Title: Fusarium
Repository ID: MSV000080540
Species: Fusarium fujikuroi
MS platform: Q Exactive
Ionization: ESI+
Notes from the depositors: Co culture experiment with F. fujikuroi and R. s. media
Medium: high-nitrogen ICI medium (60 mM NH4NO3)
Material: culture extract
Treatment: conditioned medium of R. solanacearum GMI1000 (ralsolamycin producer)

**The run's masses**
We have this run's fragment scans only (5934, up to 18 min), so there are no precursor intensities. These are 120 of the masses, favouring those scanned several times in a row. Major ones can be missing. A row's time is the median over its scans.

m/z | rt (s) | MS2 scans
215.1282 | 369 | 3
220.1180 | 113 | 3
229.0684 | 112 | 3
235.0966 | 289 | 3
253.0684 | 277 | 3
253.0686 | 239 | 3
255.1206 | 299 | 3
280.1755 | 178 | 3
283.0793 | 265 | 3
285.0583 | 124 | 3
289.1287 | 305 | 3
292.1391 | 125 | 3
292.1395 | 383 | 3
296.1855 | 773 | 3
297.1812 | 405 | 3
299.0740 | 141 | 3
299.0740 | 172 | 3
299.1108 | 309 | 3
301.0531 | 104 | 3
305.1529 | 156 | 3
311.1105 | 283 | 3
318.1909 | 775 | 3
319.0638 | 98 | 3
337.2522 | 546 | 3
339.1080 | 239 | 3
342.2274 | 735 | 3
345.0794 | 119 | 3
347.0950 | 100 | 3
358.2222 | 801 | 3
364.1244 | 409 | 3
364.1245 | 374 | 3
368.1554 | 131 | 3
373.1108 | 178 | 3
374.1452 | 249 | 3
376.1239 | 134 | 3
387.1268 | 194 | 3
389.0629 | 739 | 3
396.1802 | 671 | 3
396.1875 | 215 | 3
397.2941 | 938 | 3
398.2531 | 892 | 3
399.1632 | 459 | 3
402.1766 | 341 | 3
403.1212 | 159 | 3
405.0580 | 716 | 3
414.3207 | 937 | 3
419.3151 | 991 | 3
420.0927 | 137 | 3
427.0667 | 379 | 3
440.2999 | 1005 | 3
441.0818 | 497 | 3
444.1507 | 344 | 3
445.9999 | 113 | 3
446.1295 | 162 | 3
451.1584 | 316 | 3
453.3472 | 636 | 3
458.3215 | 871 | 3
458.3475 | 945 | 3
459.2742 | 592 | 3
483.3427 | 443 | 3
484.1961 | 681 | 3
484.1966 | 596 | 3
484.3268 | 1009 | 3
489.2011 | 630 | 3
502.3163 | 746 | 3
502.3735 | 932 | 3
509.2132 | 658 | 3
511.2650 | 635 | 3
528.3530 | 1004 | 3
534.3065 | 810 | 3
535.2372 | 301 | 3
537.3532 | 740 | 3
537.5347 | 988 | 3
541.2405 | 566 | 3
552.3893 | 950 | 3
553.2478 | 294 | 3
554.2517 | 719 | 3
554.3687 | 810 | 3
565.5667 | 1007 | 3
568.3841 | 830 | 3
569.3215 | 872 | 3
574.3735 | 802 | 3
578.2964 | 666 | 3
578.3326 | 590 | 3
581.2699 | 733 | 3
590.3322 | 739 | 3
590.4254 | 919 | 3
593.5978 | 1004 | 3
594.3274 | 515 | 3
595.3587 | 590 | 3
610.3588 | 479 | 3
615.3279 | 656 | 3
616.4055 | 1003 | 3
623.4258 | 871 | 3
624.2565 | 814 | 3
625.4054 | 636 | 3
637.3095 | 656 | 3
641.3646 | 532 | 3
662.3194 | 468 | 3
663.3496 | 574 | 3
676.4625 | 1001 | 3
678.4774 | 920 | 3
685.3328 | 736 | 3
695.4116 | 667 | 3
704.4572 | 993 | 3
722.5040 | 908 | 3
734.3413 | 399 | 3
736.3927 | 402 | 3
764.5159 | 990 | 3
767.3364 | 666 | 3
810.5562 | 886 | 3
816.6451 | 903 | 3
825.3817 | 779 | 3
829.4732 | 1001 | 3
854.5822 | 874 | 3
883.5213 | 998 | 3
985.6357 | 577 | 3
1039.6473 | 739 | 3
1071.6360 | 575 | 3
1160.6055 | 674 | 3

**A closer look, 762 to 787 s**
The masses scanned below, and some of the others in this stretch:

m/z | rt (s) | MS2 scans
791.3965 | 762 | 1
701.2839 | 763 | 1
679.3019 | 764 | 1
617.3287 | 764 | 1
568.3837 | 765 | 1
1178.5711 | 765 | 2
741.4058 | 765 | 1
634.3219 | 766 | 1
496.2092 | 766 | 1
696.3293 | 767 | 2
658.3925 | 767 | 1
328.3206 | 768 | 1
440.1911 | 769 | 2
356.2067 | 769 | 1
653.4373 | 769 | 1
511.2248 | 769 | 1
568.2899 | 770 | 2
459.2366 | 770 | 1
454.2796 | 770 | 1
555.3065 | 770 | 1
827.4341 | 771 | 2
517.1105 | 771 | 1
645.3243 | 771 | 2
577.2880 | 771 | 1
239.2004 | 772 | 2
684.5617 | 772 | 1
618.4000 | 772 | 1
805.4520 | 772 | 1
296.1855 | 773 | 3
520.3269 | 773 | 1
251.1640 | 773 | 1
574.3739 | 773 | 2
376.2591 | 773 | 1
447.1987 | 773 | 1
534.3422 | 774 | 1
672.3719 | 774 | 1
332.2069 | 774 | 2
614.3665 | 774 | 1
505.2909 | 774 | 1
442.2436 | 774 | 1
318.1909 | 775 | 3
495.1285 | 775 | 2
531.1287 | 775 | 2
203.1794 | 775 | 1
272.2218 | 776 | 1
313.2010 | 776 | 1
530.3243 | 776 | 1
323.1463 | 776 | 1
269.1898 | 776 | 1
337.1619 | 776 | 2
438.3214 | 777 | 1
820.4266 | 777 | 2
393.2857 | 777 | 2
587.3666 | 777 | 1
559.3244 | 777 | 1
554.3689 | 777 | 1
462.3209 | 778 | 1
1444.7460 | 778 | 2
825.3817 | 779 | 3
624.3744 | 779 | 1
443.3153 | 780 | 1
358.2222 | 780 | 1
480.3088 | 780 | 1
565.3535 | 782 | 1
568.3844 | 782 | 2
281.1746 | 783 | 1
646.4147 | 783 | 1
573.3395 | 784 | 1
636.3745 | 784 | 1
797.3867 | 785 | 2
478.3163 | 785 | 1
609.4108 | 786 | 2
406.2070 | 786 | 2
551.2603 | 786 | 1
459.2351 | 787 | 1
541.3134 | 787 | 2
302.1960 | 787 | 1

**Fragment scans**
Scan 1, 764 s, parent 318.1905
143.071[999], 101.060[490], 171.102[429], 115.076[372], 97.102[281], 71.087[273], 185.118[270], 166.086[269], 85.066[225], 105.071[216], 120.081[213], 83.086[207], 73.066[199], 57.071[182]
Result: Tentative composition C15H28NO6+.
Assigned peaks:
  71.087 = C5H11+
  73.066 = C4H9O+
  83.086 = C6H11+
  85.066 = C5H9O+
  97.102 = C7H13+
  101.060 = C5H9O2+
  105.071 = C8H9+
  115.076 = C6H11O2+
  166.086 = C9H12NO2+
  171.102 = C9H15O3+
  185.118 = C10H17O3+

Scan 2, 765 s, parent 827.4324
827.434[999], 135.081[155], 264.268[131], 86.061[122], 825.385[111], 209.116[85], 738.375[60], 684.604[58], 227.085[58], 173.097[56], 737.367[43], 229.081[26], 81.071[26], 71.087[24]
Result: Fragments with one fitting formula: 135.081 C9H11O+, 86.061 C4H8NO+.

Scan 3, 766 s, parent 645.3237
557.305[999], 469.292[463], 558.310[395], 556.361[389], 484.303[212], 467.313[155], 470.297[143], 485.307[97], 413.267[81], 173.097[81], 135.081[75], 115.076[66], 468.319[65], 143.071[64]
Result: Mass differences fit C6H8O6 to 469.292. Fragments with one fitting formula: 135.081 C9H11O+, 115.076 C6H11O2+.

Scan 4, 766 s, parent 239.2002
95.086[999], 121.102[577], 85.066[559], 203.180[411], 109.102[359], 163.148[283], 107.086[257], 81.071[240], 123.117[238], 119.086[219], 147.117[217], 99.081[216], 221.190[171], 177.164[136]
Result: Ion C15H27O2+, likely [M+H]+ of C15H26O2; structure open.
Assigned peaks:
  81.071 = C6H9+
  85.066 = C5H9O+
  95.086 = C7H11+
  99.081 = C6H11O+
  107.086 = C8H11+
  109.102 = C8H13+
  119.086 = C9H11+
  121.102 = C9H13+
  123.117 = C9H15+
  163.148 = C12H19+ loss of C3H8O2
  177.164 = C13H21+ loss of C2H6O2
  203.180 = C15H23+ loss of 2 H2O
  221.190 = C15H25O+ loss of H2O

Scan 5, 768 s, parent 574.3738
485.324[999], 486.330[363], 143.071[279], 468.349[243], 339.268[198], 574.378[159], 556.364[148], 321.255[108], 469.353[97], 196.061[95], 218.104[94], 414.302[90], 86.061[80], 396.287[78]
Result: Tentative composition C33H52NO7+. This ion alone may not settle the call.

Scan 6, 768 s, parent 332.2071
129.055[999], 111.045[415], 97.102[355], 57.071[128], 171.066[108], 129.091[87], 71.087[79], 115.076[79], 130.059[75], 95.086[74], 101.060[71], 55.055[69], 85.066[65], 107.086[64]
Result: Ion C16H30NO6+, likely [M+NH4]+ of C16H26O6; structure open.
Assigned peaks:
  55.055 = C4H7+
  57.071 = C4H9+
  71.087 = C5H11+
  85.066 = C5H9O+
  95.086 = C7H11+
  97.102 = C7H13+
  101.060 = C5H9O2+
  107.086 = C8H11+
  111.045 = C6H7O2+
  115.076 = C6H11O2+
  129.055 = C6H9O3+
  129.091 = C7H13O2+
  171.066 = C8H11O4+

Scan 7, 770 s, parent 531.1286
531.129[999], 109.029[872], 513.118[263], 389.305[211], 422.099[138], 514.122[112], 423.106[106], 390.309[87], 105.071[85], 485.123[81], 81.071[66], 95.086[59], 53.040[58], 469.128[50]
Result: Formula only (level 4): ion C29H23O10+; adduct uncertain.
Assigned peaks:
  53.040 = C4H5+
  81.071 = C6H9+
  95.086 = C7H11+
  105.071 = C8H9+
  109.029 = C6H5O2+
  422.099 = C23H18O8+•
  469.128 = C28H21O7+ loss of CH2O3
  485.123 = C28H21O8+ loss of CH2O2
  513.118 = C29H21O9+ loss of H2O
  531.129 = precursor

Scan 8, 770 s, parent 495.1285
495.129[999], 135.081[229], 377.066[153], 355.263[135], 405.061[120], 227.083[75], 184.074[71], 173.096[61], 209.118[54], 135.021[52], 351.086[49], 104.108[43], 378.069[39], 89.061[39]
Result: Fragments with one fitting formula: 135.081 C9H11O+, 104.108 C5H14NO+, 89.061 C4H9O2+.

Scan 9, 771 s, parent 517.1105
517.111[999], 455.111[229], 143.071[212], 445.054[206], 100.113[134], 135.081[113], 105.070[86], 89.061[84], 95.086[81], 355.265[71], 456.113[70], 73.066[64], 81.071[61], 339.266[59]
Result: Fragments with one fitting formula: 135.081 C9H11O+, 105.070 C8H9+, 100.113 C6H14N+, 95.086 C7H11+, 89.061 C4H9O2+, 81.071 C6H9+, 73.066 C4H9O+.

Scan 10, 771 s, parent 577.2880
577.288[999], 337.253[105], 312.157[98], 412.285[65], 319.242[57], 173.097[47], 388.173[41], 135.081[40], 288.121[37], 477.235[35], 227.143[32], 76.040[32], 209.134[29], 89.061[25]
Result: Fragments with one fitting formula: 135.081 C9H11O+, 89.061 C4H9O2+.

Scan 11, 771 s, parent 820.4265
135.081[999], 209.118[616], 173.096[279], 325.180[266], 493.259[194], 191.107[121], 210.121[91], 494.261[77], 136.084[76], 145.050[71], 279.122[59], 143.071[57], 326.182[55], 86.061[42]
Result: Fragments with one fitting formula: 135.081 C9H11O+.

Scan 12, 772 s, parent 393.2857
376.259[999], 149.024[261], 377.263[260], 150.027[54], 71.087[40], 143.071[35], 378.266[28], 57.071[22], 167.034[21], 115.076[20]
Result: Tentative composition C21H37N4O3+.
Assigned peaks:
  71.087 = C5H11+
  149.024 = C8H5O3+
  376.259 = C21H34N3O3+ loss of NH3
Structure candidates for C21H33N3O3 [M+NH4]+, most likely first:
  0.25 CC(C)(C)C(=O)Nc1cc(NC(=O)C(C)(C)C)cc(NC(=O)C(C)(C)C)c1
  0.75 not listed

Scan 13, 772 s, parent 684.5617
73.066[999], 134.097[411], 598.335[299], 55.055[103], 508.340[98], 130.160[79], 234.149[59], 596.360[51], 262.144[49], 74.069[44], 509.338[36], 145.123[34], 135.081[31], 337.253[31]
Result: Tentative composition C36H78NO10+.
Assigned peaks:
  55.055 = C4H7+
  73.066 = C4H9O+
  234.149 = C14H20NO2+
  262.144 = C15H20NO3+

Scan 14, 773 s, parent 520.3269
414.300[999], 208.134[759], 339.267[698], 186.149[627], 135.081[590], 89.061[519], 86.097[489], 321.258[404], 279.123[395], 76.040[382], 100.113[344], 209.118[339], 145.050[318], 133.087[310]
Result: Ion C29H46NO7+, likely [M+H]+ of C29H45NO7; structure open. This scan alone may not settle the call.
Assigned peaks:
  76.040 = C2H6NO2+
  86.097 = C5H12N+
  100.113 = C6H14N+
  135.081 = C9H11O+
  145.050 = C6H9O4+
  186.149 = C10H20NO2+
  208.134 = C12H18NO2+
  209.118 = C12H17O3+
  279.123 = C15H19O5+
  321.258 = C24H33+
  414.300 = C26H40NO3+

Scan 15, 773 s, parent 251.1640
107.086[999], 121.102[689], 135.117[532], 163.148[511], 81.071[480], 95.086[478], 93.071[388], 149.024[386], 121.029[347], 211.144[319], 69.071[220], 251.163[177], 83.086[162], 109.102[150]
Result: Fragments with one fitting formula: 163.148 C12H19+, 135.117 C10H15+, 121.102 C9H13+, 109.102 C8H13+, 107.086 C8H11+, 95.086 C7H11+, 93.071 C7H9+, 83.086 C6H11+, 81.071 C6H9+.

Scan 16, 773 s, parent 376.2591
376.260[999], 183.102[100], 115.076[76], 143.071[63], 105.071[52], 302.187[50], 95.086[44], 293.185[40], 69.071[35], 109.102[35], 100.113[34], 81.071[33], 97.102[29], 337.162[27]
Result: Tentative composition C21H34N3O3+.
Assigned peaks:
  69.071 = C5H9+
  81.071 = C6H9+
  95.086 = C7H11+
  97.102 = C7H13+
  100.113 = C6H14N+
  105.071 = C8H9+
  109.102 = C8H13+
  115.076 = C6H11O2+
  183.102 = C10H15O3+
  302.187 = C17H24N3O2+ loss of C4H10O
  376.260 = precursor

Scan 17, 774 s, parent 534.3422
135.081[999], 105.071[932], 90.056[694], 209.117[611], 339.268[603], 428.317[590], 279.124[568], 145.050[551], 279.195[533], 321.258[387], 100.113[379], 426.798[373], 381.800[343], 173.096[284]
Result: Composition C30H48NO7+; not identified further. Likely class: Steroids and steroid derivatives.
Assigned peaks:
  90.056 = C3H8NO2+
  100.113 = C6H14N+
  105.071 = C8H9+
  135.081 = C9H11O+
  145.050 = C6H9O4+
  173.096 = C12H13O+
  209.117 = C12H17O3+
  279.124 = C15H19O5+
  321.258 = C24H33+
  339.268 = C24H35O+
  428.317 = C27H42NO3+

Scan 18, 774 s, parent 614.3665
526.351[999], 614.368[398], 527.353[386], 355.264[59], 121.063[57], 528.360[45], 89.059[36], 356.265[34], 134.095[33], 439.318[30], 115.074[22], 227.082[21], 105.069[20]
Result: Ion C33H53NNaO8+, likely [M+Na]+ of C33H53NO8; structure open. This ion alone may not settle the call.
Assigned peaks:
  121.063 = C6H10NaO+
  355.264 = C24H35O2+
  526.351 = C30H49NNaO5+ loss of C3H4O3
  614.368 = precursor

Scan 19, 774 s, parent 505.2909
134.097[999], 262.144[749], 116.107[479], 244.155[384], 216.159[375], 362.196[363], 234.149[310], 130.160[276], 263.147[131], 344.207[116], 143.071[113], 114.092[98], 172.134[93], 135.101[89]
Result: Fragments with one fitting formula: 172.134 C9H18NO2+, 134.097 C9H12N+, 130.160 C8H20N+, 116.107 C6H14NO+, 114.092 C6H12NO+. Ranked ion formulas (unconfirmed): C27H41N2O7+, score 0.47.

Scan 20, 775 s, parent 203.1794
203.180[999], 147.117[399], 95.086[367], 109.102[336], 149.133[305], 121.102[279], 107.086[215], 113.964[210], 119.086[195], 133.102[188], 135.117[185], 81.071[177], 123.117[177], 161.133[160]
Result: Appears at about the same time as scan 4, and together they fit one molecule, C15H26O2, as [M+H]+ there and [M+H-2H2O]+ here. So this ion is probably C15H23+.
Assigned peaks:
  81.071 = C6H9+
  95.086 = C7H11+
  107.086 = C8H11+ loss of C7H12
  109.102 = C8H13+ loss of C7H10
  119.086 = C9H11+ loss of C6H12
  121.102 = C9H13+ loss of C6H10
  123.117 = C9H15+ loss of C6H8
  133.102 = C10H13+ loss of C5H10
  135.117 = C10H15+ loss of C5H8
  147.117 = C11H15+ loss of C4H8
  149.133 = C11H17+ loss of C4H6
  161.133 = C12H17+ loss of C3H6
  203.180 = precursor

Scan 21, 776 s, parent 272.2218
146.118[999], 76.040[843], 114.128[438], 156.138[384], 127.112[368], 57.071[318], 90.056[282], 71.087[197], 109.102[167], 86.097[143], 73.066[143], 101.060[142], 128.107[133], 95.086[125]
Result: Ion C15H30NO3+, likely [M+H]+ of C15H29NO3; structure open. Likely class: Carboxylic acids and derivatives.
Assigned peaks:
  57.071 = C4H9+
  71.087 = C5H11+
  73.066 = C4H9O+
  76.040 = C2H6NO2+
  86.097 = C5H12N+
  90.056 = C3H8NO2+
  95.086 = C7H11+
  101.060 = C5H9O2+
  109.102 = C8H13+
  114.128 = C7H16N+
  127.112 = C8H15O+
  128.107 = C7H14NO+
  146.118 = C7H16NO2+
  156.138 = C9H18NO+

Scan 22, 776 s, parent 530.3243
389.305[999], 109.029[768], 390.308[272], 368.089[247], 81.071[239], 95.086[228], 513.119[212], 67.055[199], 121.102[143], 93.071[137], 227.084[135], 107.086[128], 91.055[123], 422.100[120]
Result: Level 3: LPE 22:4 | C27H48NO7P | [M+H]+.
Assigned peaks:
  67.055 = C5H7+
  81.071 = C6H9+
  91.055 = C7H7+
  93.071 = C7H9+
  95.086 = C7H11+
  107.086 = C8H11+
  109.029 = C6H5O2+
  121.102 = C9H13+
  227.084 = C11H16O3P+
  389.305 = C25H41O3+

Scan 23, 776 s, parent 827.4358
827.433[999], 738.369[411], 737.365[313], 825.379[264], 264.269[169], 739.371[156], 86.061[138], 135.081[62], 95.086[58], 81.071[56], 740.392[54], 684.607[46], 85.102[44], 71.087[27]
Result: Fragments with one fitting formula: 135.081 C9H11O+, 95.086 C7H11+, 86.061 C4H8NO+, 85.102 C6H13+.

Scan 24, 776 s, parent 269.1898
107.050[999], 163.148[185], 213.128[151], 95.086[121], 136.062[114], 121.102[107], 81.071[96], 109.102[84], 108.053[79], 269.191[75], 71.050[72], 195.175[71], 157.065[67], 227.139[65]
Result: Composition C19H25O+; not identified further.
Assigned peaks:
  71.050 = C4H7O+
  81.071 = C6H9+
  95.086 = C7H11+
  107.050 = C7H7O+
  109.102 = C8H13+
  121.102 = C9H13+
  157.065 = C11H9O+
  163.148 = C12H19+
  213.128 = C15H17O+ loss of C4H8
  269.191 = precursor

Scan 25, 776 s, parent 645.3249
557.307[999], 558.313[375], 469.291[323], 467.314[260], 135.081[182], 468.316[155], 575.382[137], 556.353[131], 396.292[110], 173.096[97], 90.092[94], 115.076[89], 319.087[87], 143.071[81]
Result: Fragments with one fitting formula: 135.081 C9H11O+, 115.076 C6H11O2+, 90.092 C4H12NO+.

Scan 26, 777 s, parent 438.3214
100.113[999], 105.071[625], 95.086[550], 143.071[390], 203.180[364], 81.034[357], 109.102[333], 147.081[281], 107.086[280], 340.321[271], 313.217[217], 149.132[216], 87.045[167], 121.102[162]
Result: Tentative composition C25H44NO5+.
Assigned peaks:
  81.034 = C5H5O+
  87.045 = C4H7O2+
  95.086 = C7H11+
  105.071 = C8H9+
  107.086 = C8H11+
  109.102 = C8H13+
  121.102 = C9H13+
  147.081 = C10H11O+
  149.132 = C11H17+
  203.180 = C15H23+

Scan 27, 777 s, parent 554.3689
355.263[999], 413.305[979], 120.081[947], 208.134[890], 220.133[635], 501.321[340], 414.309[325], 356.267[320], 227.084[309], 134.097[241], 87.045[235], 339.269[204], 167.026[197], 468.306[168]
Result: Tentative composition C30H52NO8+. This scan alone may not settle the call.
Assigned peaks:
  87.045 = C4H7O2+
  208.134 = C12H18NO2+
  220.133 = C13H18NO2+
  413.305 = C27H41O3+
  501.321 = C30H45O6+ loss of 2 H2O + NH3

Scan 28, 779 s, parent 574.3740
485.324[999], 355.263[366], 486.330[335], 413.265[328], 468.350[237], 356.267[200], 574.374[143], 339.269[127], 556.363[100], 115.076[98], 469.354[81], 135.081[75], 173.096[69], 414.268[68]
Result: Tentative composition C33H52NO7+. This ion alone may not settle the call.

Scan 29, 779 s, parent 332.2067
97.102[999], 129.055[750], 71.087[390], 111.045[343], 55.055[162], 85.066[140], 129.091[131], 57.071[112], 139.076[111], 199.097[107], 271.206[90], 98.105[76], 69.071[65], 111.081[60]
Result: Ion C16H30NO6+, likely [M+NH4]+ of C16H26O6; structure open.
Assigned peaks:
  55.055 = C4H7+
  57.071 = C4H9+
  69.071 = C5H9+
  71.087 = C5H11+
  85.066 = C5H9O+
  97.102 = C7H13+
  111.045 = C6H7O2+
  111.081 = C7H11O+
  129.055 = C6H9O3+
  129.091 = C7H13O2+
  139.076 = C8H11O2+
  199.097 = C10H15O4+

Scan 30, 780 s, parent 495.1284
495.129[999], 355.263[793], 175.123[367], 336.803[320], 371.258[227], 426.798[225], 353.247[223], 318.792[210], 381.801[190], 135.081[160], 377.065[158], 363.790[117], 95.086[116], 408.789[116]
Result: Fragments with one fitting formula: 135.081 C9H11O+, 95.086 C7H11+.

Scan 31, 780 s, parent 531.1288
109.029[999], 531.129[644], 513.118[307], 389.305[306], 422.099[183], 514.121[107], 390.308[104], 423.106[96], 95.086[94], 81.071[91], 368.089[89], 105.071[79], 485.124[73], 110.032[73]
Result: Fragments with one fitting formula: 109.029 C6H5O2+, 105.071 C8H9+, 95.086 C7H11+, 81.071 C6H9+.

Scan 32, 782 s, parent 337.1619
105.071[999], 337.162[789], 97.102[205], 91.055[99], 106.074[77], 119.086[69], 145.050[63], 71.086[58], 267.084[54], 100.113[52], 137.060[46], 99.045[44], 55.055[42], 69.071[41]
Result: This mass peaks at the same time as that of scan 6, and the two masses fit one molecule, C16H26O6, as [M+NH4]+ there and [M+Na]+ here. So this ion is probably C16H26NaO6+.
Assigned peaks:
  55.055 = C4H7+
  69.071 = C5H9+
  71.086 = C5H11+
  91.055 = C7H7+
  97.102 = C7H13+
  99.045 = C5H7O2+
  105.071 = C8H9+
  119.086 = C9H11+
  137.060 = C8H9O2+
  145.050 = C6H9O4+
  267.084 = C11H16NaO6+ loss of C5H10
  337.162 = precursor

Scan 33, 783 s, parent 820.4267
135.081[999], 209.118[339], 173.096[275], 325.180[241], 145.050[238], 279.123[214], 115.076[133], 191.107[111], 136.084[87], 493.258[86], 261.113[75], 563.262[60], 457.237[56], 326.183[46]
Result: Fragments with one fitting formula: 135.081 C9H11O+, 115.076 C6H11O2+.

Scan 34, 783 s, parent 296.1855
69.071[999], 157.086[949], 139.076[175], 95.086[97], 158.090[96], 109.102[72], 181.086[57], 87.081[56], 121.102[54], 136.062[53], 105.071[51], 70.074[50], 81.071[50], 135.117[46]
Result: Ion C16H26NO4+, likely [M+NH4]+ of C16H22O4; structure open.
Assigned peaks:
  69.071 = C5H9+
  81.071 = C6H9+
  87.081 = C5H11O+
  95.086 = C7H11+
  105.071 = C8H9+
  109.102 = C8H13+
  121.102 = C9H13+
  135.117 = C10H15+
  139.076 = C8H11O2+
  157.086 = C8H13O3+
  181.086 = C10H13O3+

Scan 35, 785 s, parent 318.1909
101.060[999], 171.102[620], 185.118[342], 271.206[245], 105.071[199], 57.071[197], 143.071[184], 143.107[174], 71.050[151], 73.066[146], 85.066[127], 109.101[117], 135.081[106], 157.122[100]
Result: Ion C15H28NO6+, likely [M+NH4]+ of C15H24O6; structure open.
Assigned peaks:
  57.071 = C4H9+
  71.050 = C4H7O+
  73.066 = C4H9O+
  85.066 = C5H9O+
  101.060 = C5H9O2+
  105.071 = C8H9+
  109.101 = C8H13+
  135.081 = C9H11O+
  143.107 = C8H15O2+
  157.122 = C9H17O2+
  171.102 = C9H15O3+
  185.118 = C10H17O3+

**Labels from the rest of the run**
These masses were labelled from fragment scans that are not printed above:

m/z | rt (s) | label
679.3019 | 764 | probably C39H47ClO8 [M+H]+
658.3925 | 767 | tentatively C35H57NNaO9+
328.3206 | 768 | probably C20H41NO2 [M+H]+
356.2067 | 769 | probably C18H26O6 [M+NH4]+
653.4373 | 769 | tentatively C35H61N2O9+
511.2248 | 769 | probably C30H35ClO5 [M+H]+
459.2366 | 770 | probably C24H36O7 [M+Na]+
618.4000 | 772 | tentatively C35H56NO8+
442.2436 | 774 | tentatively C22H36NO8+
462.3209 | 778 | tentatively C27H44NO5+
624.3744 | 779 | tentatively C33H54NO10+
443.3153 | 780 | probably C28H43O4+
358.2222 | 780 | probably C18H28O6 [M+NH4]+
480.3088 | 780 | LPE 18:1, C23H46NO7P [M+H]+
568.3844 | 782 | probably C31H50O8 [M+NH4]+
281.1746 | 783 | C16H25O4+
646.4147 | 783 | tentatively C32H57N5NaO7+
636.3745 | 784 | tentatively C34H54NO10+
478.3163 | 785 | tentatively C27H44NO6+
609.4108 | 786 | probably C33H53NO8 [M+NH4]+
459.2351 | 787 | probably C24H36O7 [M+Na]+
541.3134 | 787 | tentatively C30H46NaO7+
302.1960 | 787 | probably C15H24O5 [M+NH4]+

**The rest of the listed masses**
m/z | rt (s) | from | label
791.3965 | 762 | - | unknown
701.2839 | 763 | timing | probably [M+Na]+ of the molecule that gives 679.3019 (C39H47ClO8)
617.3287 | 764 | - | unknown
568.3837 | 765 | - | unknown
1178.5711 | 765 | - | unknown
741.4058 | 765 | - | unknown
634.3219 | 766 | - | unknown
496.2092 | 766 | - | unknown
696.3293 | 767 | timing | probably [M+NH4]+ of the molecule that gives 679.3019 (C39H47ClO8)
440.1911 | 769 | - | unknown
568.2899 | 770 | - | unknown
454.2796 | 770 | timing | probably [M+NH4]+ of the molecule that gives 459.2366 (C24H36O7)
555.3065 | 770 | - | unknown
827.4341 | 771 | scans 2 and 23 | unknown
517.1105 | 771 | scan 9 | unknown
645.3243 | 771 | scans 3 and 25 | unknown
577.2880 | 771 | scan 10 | unknown
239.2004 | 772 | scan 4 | probably C15H26O2 [M+H]+
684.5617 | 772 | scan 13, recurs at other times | tentatively C36H78NO10+ (perhaps background, or a peak's tail)
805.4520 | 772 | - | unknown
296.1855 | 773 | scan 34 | probably C16H22O4 [M+NH4]+
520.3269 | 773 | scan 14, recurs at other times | probably C29H45NO7 [M+H]+ (perhaps background, or a peak's tail)
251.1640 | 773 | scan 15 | unknown
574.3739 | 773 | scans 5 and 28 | tentatively C33H52NO7+
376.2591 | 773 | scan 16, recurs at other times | tentatively C21H34N3O3+ (perhaps background, or a peak's tail)
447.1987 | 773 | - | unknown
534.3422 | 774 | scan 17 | C30H48NO7+
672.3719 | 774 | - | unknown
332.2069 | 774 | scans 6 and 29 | probably C16H26O6 [M+NH4]+
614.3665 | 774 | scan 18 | probably C33H53NO8 [M+Na]+
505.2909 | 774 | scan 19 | unknown
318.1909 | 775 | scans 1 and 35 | probably C15H24O6 [M+NH4]+
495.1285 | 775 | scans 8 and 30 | unknown
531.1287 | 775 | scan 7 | C29H23O10+
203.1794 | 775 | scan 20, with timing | probably [M+H-2H2O]+ of the molecule that gives 239.2004 (C15H26O2)
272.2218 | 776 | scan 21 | probably C15H29NO3 [M+H]+
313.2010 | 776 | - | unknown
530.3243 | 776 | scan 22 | LPE 22:4, C27H48NO7P [M+H]+
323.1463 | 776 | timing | probably [M+Na]+ of the molecule that gives 318.1909 (C15H24O6)
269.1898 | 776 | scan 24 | C19H25O+
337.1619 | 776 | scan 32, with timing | probably [M+Na]+ of the molecule that gives 332.2069 (C16H26O6)
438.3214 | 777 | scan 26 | tentatively C25H44NO5+
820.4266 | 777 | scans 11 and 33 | unknown
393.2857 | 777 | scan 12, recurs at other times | tentatively C21H37N4O3+ (perhaps background, or a peak's tail)
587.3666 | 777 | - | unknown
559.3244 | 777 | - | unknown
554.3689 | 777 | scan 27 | tentatively C30H52NO8+
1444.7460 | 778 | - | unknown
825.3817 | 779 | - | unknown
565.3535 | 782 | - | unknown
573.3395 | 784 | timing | probably [M+Na]+ of the molecule that gives 568.3844 (C31H50O8)
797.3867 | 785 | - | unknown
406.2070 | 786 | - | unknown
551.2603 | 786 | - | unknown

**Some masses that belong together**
- At 764 s, 3 masses probably come from one molecule, C39H47ClO8: 679.3019 [M+H]+, 701.2839 [M+Na]+ and 696.3293 [M+NH4]+.
- At 770 s, 2 masses probably come from one molecule, C24H36O7: 459.2366 [M+Na]+ and 454.2796 [M+NH4]+.
- At 772 s, 2 masses probably come from one molecule, C15H26O2: 239.2004 [M+H]+ and 203.1794 [M+H-2H2O]+.
- At 774 s, 2 masses probably come from one molecule, C16H26O6: 332.2069 [M+NH4]+ and 337.1619 [M+Na]+.
- At 775 s, 2 masses probably come from one molecule, C15H24O6: 318.1909 [M+NH4]+ and 323.1463 [M+Na]+.
- At 782 s, 2 masses probably come from one molecule, C31H50O8: 568.3844 [M+NH4]+ and 573.3395 [M+Na]+.